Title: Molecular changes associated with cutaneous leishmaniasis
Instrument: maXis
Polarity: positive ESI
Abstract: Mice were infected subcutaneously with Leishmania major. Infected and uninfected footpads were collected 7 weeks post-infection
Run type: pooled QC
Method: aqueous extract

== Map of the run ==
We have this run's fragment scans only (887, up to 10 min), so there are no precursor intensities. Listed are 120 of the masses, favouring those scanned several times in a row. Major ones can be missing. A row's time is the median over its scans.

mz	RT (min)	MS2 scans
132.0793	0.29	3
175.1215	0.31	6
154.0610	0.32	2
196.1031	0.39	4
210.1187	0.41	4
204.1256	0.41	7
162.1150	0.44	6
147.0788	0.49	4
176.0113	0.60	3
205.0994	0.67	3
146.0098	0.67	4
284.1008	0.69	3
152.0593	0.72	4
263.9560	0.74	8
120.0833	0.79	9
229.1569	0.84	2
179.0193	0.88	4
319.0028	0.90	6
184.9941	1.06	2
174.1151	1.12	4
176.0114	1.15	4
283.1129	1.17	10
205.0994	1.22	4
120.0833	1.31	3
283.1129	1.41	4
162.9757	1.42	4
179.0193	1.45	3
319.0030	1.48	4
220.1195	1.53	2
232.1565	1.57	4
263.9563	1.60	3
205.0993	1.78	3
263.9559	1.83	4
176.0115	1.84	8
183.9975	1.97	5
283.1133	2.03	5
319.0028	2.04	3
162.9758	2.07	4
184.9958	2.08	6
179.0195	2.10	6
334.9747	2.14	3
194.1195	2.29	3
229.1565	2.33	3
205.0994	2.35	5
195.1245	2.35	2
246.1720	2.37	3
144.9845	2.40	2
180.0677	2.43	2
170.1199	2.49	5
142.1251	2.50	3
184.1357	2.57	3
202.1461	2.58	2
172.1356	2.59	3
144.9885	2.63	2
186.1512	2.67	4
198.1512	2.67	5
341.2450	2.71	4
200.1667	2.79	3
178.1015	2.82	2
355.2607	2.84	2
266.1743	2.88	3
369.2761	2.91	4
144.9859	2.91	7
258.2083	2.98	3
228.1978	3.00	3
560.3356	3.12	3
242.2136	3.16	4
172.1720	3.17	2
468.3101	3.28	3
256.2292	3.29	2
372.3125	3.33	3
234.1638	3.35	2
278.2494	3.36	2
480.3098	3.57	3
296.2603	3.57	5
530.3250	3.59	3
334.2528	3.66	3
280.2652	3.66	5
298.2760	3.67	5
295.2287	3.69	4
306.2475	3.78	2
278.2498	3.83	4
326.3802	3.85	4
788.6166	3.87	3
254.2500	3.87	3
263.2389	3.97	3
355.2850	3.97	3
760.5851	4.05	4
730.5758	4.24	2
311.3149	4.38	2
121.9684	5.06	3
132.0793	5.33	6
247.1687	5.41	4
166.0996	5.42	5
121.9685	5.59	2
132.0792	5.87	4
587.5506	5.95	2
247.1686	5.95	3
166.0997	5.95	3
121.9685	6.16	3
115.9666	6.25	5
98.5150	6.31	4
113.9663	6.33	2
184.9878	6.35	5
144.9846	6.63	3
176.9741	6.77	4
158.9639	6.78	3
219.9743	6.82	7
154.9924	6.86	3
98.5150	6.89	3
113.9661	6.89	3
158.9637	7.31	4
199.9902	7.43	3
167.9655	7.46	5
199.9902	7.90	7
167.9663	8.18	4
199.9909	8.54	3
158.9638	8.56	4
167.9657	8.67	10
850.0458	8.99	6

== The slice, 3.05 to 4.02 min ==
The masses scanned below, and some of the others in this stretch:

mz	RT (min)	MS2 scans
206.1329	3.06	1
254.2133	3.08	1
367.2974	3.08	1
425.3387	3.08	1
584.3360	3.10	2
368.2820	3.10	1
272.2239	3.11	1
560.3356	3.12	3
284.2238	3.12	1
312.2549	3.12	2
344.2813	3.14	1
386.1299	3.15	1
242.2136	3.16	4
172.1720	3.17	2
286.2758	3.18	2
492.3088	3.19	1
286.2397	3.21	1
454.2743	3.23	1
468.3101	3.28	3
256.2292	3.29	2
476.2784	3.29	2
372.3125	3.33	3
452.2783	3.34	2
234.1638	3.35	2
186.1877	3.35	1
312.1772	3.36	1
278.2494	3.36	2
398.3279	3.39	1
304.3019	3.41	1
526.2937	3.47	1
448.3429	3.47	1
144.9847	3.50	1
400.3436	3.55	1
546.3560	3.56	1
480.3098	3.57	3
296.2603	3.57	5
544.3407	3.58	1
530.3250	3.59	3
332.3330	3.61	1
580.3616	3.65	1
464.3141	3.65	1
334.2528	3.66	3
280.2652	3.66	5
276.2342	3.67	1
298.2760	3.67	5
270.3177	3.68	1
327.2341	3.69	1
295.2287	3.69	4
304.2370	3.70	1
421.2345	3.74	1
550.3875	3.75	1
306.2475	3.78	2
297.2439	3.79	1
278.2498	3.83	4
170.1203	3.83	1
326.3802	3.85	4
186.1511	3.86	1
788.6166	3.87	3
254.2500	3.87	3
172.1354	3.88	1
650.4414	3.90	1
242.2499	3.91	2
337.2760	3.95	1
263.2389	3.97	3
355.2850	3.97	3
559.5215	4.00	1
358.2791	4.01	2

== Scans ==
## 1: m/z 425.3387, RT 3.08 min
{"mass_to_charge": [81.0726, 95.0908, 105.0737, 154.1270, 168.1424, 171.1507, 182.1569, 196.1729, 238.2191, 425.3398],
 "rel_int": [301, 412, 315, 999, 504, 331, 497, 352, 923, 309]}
No confident match or formula.

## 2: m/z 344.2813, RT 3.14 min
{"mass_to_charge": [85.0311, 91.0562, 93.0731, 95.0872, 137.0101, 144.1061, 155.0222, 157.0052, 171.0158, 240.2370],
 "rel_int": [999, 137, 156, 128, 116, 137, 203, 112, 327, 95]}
Ion formula probably C19H38NO4+. Much of the strong signal is not assigned to this ion.

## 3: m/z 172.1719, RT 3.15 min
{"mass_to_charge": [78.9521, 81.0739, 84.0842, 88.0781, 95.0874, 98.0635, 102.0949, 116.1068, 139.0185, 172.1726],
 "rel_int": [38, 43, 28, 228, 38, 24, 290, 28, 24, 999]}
Unassigned.

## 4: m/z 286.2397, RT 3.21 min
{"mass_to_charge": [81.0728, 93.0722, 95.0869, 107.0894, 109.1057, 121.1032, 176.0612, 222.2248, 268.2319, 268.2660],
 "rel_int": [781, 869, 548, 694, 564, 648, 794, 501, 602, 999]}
Losses from the precursor: CH2O2 + H2O to 222.2248.

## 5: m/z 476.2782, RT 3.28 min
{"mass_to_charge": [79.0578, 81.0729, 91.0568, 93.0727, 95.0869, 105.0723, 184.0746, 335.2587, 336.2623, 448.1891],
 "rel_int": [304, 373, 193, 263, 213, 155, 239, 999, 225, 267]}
Ion formula probably C23H43NO7P+. Much of the strong signal is not assigned to this ion.

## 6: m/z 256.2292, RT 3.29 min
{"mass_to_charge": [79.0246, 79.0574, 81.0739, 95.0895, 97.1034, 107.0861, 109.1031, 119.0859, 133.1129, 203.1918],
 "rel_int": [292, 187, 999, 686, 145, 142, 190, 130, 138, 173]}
Ion formula probably C15H30NO2+. This scan alone may not settle the call. Much of the strong signal is not assigned to this ion.

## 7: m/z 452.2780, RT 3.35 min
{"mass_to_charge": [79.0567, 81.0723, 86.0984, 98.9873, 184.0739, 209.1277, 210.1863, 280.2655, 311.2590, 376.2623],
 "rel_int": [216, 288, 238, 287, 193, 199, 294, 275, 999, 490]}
Ion formula probably C21H43NO7P+. Confidence 0.89. Class: Glycerophospholipids.
Assigned peaks: 376.2623 = C19H39NO4P+ loss of C2H4O3 | 311.2590 = C19H35O3+ | 280.2655 = C18H34NO+ | 210.1863 = C13H24NO+ | 86.0984 = C5H12N+

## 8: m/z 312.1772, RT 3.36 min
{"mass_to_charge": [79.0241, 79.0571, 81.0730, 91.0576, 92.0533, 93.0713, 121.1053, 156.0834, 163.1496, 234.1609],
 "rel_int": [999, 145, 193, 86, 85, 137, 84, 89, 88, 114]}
No confident match or formula.

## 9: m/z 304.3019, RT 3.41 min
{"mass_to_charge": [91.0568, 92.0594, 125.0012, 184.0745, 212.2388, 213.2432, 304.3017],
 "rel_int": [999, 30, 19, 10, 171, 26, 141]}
Ion formula probably C21H38N+. Much of the strong signal is not assigned to this ion.

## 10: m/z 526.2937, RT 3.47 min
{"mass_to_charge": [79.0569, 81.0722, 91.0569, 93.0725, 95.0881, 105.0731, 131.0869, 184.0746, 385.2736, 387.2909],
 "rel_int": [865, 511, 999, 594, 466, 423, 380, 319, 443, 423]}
Losses from the precursor: C2H8NO4P to 385.2736.

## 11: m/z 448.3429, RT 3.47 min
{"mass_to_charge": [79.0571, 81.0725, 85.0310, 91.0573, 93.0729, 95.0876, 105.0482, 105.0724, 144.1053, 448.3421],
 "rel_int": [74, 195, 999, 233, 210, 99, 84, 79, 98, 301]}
No annotation.

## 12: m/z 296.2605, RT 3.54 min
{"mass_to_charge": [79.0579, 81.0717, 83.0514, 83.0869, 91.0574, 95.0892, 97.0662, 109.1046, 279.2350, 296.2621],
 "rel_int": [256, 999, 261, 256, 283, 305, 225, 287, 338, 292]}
Ion formula probably C18H34NO2+.

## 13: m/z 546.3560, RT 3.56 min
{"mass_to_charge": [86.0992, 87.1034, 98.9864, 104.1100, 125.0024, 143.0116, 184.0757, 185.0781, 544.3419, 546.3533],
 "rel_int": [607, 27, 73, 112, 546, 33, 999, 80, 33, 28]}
Tentatively the lipid LPC 20:3 (C28H52NO7P, [M+H]+). Confidence 0.69.

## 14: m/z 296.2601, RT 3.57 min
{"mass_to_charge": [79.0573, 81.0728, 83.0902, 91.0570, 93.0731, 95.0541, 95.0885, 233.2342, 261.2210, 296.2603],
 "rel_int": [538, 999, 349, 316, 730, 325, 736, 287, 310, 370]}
Ion formula C18H34NO2+; adduct and structure open. This scan alone may not settle the call. Much of the strong signal is not assigned to this ion.

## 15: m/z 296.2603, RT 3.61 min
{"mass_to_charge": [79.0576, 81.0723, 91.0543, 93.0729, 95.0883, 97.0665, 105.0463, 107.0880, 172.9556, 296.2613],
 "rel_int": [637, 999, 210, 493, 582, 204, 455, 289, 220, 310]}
Ion formula probably C18H34NO2+. Much of the strong signal is not assigned to this ion.

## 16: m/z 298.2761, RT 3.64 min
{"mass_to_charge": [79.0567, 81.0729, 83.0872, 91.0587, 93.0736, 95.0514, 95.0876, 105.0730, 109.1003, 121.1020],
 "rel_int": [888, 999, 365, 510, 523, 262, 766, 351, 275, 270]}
Ion formula C18H36NO2+; adduct and structure open. Much of the strong signal is not assigned to this ion.

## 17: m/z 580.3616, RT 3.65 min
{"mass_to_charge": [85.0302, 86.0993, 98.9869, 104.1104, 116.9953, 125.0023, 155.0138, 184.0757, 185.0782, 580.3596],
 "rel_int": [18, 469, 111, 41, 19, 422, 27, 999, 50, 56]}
Likely formula C28H54NO9P ([M+H]+, ion C28H55NO9P+). Confidence 0.92. Class: Glycerophospholipids.

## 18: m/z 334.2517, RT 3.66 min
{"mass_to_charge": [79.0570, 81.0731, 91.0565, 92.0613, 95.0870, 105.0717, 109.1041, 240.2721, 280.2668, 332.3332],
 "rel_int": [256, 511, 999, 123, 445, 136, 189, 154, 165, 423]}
No confident match or formula.

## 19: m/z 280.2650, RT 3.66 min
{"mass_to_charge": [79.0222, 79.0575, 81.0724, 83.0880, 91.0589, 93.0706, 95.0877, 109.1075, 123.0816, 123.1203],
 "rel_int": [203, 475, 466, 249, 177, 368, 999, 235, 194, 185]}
Ion formula probably C18H34NO+. Much of the strong signal is not assigned to this ion.

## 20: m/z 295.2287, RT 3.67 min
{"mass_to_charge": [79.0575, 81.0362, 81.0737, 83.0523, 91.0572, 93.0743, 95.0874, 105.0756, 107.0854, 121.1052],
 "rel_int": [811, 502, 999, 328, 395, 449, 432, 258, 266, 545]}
Ion formula probably C18H31O3+. This scan alone may not settle the call. Much of the strong signal is not assigned to this ion.

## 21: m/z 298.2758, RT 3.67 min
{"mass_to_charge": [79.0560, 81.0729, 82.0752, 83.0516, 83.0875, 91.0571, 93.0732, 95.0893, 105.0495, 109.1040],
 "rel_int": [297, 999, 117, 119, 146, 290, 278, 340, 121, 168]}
Ion formula probably C18H36NO2+. This ion alone may not settle the call. Much of the strong signal is not assigned to this ion.

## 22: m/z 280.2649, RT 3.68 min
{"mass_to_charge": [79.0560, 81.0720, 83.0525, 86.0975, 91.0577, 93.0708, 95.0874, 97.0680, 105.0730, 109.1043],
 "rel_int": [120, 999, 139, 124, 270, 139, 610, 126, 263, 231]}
Ion formula probably C18H34NO+. This scan alone may not settle the call. Much of the strong signal is not assigned to this ion.

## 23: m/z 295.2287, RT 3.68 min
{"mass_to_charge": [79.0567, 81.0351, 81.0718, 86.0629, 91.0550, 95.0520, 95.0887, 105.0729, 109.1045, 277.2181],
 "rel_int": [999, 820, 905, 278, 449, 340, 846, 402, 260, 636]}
Ion formula probably C18H31O3+. This scan alone may not settle the call. Much of the strong signal is not assigned to this ion.

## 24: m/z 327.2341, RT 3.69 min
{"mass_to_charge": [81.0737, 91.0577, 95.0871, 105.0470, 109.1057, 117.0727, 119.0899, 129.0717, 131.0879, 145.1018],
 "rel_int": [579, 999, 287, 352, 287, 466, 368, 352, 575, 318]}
Ion formula probably C22H31O2+. Much of the strong signal is not assigned to this ion.

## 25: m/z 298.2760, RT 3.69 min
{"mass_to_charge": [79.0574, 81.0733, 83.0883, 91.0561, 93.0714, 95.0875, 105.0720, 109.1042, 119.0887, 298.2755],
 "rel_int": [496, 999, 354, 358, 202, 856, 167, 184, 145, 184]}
Ion formula probably C18H36NO2+. This ion alone may not settle the call. Much of the strong signal is not assigned to this ion.

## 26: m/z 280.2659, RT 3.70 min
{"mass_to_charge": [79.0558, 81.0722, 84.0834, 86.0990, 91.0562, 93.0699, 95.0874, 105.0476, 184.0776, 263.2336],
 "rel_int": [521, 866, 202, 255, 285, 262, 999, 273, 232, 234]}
Ion formula probably C18H34NO+. This scan alone may not settle the call. Much of the strong signal is not assigned to this ion.

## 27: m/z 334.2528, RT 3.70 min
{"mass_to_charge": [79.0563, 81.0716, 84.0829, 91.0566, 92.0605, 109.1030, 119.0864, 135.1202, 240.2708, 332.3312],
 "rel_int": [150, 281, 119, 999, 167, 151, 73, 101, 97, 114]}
Formula candidates: C21H36NS+ 0.08.

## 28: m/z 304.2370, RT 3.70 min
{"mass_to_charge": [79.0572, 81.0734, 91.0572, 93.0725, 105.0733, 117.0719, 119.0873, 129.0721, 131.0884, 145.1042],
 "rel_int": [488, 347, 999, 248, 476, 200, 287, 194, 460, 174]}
Unassigned.

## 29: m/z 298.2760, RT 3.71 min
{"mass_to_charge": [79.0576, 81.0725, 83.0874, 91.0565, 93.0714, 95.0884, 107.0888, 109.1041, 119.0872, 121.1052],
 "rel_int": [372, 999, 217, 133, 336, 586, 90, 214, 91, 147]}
Ion formula probably C18H36NO2+. This ion alone may not settle the call. Much of the strong signal is not assigned to this ion.

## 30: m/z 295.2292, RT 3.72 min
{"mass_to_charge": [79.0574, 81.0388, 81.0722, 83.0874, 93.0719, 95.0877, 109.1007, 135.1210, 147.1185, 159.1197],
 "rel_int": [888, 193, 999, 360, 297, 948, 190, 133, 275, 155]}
Ion formula probably C18H31O3+. Much of the strong signal is not assigned to this ion.

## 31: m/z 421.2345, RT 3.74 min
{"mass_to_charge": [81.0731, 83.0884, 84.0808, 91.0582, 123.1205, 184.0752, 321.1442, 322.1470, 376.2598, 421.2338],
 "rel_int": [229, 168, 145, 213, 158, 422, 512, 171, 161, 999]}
Not annotated.

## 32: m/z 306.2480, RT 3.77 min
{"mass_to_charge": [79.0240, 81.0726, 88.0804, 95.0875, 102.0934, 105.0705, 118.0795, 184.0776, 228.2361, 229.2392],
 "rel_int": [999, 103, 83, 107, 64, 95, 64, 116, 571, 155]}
Not annotated.

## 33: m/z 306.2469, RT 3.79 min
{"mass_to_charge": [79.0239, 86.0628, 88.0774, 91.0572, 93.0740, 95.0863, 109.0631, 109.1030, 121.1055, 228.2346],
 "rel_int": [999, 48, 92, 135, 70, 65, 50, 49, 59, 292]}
Not annotated.

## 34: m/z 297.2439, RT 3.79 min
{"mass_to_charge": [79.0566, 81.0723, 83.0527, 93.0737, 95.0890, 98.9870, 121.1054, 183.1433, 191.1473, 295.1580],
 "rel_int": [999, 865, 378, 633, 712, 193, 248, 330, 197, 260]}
Ion formula probably C18H33O3+. Much of the strong signal is not assigned to this ion.

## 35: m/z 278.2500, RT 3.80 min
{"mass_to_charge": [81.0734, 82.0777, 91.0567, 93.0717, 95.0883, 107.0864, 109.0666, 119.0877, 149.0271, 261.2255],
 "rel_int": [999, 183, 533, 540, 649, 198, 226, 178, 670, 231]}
Ion formula C18H32NO+; adduct and structure open. Much of the strong signal is not assigned to this ion.

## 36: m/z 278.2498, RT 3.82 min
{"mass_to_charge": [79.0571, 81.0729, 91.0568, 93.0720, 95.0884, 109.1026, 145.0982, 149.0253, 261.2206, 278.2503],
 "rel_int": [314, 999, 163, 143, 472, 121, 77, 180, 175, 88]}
Ion formula C18H32NO+; adduct and structure open. Much of the strong signal is not assigned to this ion.

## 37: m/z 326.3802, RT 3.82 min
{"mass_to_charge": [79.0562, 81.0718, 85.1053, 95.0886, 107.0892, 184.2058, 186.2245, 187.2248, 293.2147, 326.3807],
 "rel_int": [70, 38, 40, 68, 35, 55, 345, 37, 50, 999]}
Ion formula probably C22H48N+.

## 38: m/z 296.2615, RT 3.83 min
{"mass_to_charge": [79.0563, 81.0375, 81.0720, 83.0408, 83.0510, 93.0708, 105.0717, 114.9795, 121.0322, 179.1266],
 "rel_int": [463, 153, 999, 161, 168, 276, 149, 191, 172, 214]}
Ion formula probably C18H34NO2+. Much of the strong signal is not assigned to this ion.

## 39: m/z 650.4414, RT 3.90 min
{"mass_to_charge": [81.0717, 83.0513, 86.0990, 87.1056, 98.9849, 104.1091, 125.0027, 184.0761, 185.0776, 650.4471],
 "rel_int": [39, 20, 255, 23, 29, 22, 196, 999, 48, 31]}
Tentatively the lipid PC 25:1;O (C33H65NO9P, [M]+). Confidence 0.69.
Assigned peaks: 650.4471 = C33H65NO9P+ (precursor) | 184.0761 = C12H10NO+

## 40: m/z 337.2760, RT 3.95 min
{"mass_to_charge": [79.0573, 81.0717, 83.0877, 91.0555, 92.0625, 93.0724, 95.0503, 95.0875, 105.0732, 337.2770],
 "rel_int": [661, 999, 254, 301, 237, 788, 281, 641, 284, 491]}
Ion formula probably C21H37O3+. Much of the strong signal is not assigned to this ion.

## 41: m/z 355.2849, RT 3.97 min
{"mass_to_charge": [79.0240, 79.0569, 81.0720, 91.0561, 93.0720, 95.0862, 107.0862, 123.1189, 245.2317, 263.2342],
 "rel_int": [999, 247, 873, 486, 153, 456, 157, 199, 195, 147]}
Ion formula C21H39O4+; adduct and structure open. Much of the strong signal is not assigned to this ion.

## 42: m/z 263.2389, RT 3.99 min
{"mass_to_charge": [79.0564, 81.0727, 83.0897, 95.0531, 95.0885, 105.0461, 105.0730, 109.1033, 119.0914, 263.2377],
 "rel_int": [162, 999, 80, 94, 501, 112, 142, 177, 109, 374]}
Ion formula C18H31O+; adduct and structure open. Possibly formed in the source. Much of the strong signal is not assigned to this ion.

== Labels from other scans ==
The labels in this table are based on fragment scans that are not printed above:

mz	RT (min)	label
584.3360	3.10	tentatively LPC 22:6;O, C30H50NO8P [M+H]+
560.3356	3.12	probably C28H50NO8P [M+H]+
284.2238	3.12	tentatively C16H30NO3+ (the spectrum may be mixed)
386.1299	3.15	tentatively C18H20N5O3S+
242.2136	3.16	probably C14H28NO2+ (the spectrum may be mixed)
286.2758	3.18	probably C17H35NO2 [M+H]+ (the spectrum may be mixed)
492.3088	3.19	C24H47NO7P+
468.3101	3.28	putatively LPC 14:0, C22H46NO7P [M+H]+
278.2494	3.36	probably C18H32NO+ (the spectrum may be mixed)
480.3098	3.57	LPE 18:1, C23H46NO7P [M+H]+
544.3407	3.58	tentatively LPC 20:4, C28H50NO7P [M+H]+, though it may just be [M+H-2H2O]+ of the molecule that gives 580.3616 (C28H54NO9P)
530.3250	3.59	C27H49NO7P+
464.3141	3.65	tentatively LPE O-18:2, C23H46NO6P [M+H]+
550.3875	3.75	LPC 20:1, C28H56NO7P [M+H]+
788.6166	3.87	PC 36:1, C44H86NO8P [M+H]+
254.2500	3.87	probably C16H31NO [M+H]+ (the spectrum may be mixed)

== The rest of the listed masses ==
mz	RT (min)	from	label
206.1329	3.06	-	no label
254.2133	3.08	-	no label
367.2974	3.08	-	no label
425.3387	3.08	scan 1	no label
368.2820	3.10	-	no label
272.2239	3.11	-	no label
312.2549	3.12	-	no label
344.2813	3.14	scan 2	tentatively C19H38NO4+ (the spectrum may be mixed)
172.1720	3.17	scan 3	no label
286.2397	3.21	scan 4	no label
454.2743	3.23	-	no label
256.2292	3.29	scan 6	tentatively C15H30NO2+ (the spectrum may be mixed)
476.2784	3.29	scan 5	tentatively C23H43NO7P+ (the spectrum may be mixed)
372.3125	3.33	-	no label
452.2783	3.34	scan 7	tentatively C21H43NO7P+
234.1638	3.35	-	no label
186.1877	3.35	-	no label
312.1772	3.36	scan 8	no label
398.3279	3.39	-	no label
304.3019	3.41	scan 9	tentatively C21H38N+ (the spectrum may be mixed)
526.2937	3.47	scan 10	no label
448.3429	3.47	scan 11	no label
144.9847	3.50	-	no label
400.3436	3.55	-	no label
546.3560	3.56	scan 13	tentatively LPC 20:3, C28H52NO7P [M+H]+
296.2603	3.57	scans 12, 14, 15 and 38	tentatively C18H34NO2+
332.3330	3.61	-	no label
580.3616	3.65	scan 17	probably C28H54NO9P [M+H]+
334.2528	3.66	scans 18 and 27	no label
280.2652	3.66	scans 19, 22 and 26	tentatively C18H34NO+ (the spectrum may be mixed)
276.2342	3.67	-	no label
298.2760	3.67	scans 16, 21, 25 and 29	probably C18H36NO2+ (the spectrum may be mixed)
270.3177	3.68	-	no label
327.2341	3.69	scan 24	tentatively C22H31O2+ (the spectrum may be mixed)
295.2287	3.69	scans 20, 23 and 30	tentatively C18H31O3+ (the spectrum may be mixed)
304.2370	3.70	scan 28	no label
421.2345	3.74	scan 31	no label
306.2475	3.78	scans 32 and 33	no label
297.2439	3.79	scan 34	tentatively C18H33O3+ (the spectrum may be mixed)
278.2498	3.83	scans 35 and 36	probably C18H32NO+ (the spectrum may be mixed)
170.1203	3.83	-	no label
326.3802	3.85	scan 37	tentatively C22H48N+
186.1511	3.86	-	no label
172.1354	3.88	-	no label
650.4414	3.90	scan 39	tentatively PC 25:1;O, C33H65NO9P [M]+
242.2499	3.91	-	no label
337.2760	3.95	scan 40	tentatively C21H37O3+ (the spectrum may be mixed)
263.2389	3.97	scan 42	probably C18H31O+ (the spectrum may be mixed)
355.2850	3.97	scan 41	probably C21H39O4+ (the spectrum may be mixed)
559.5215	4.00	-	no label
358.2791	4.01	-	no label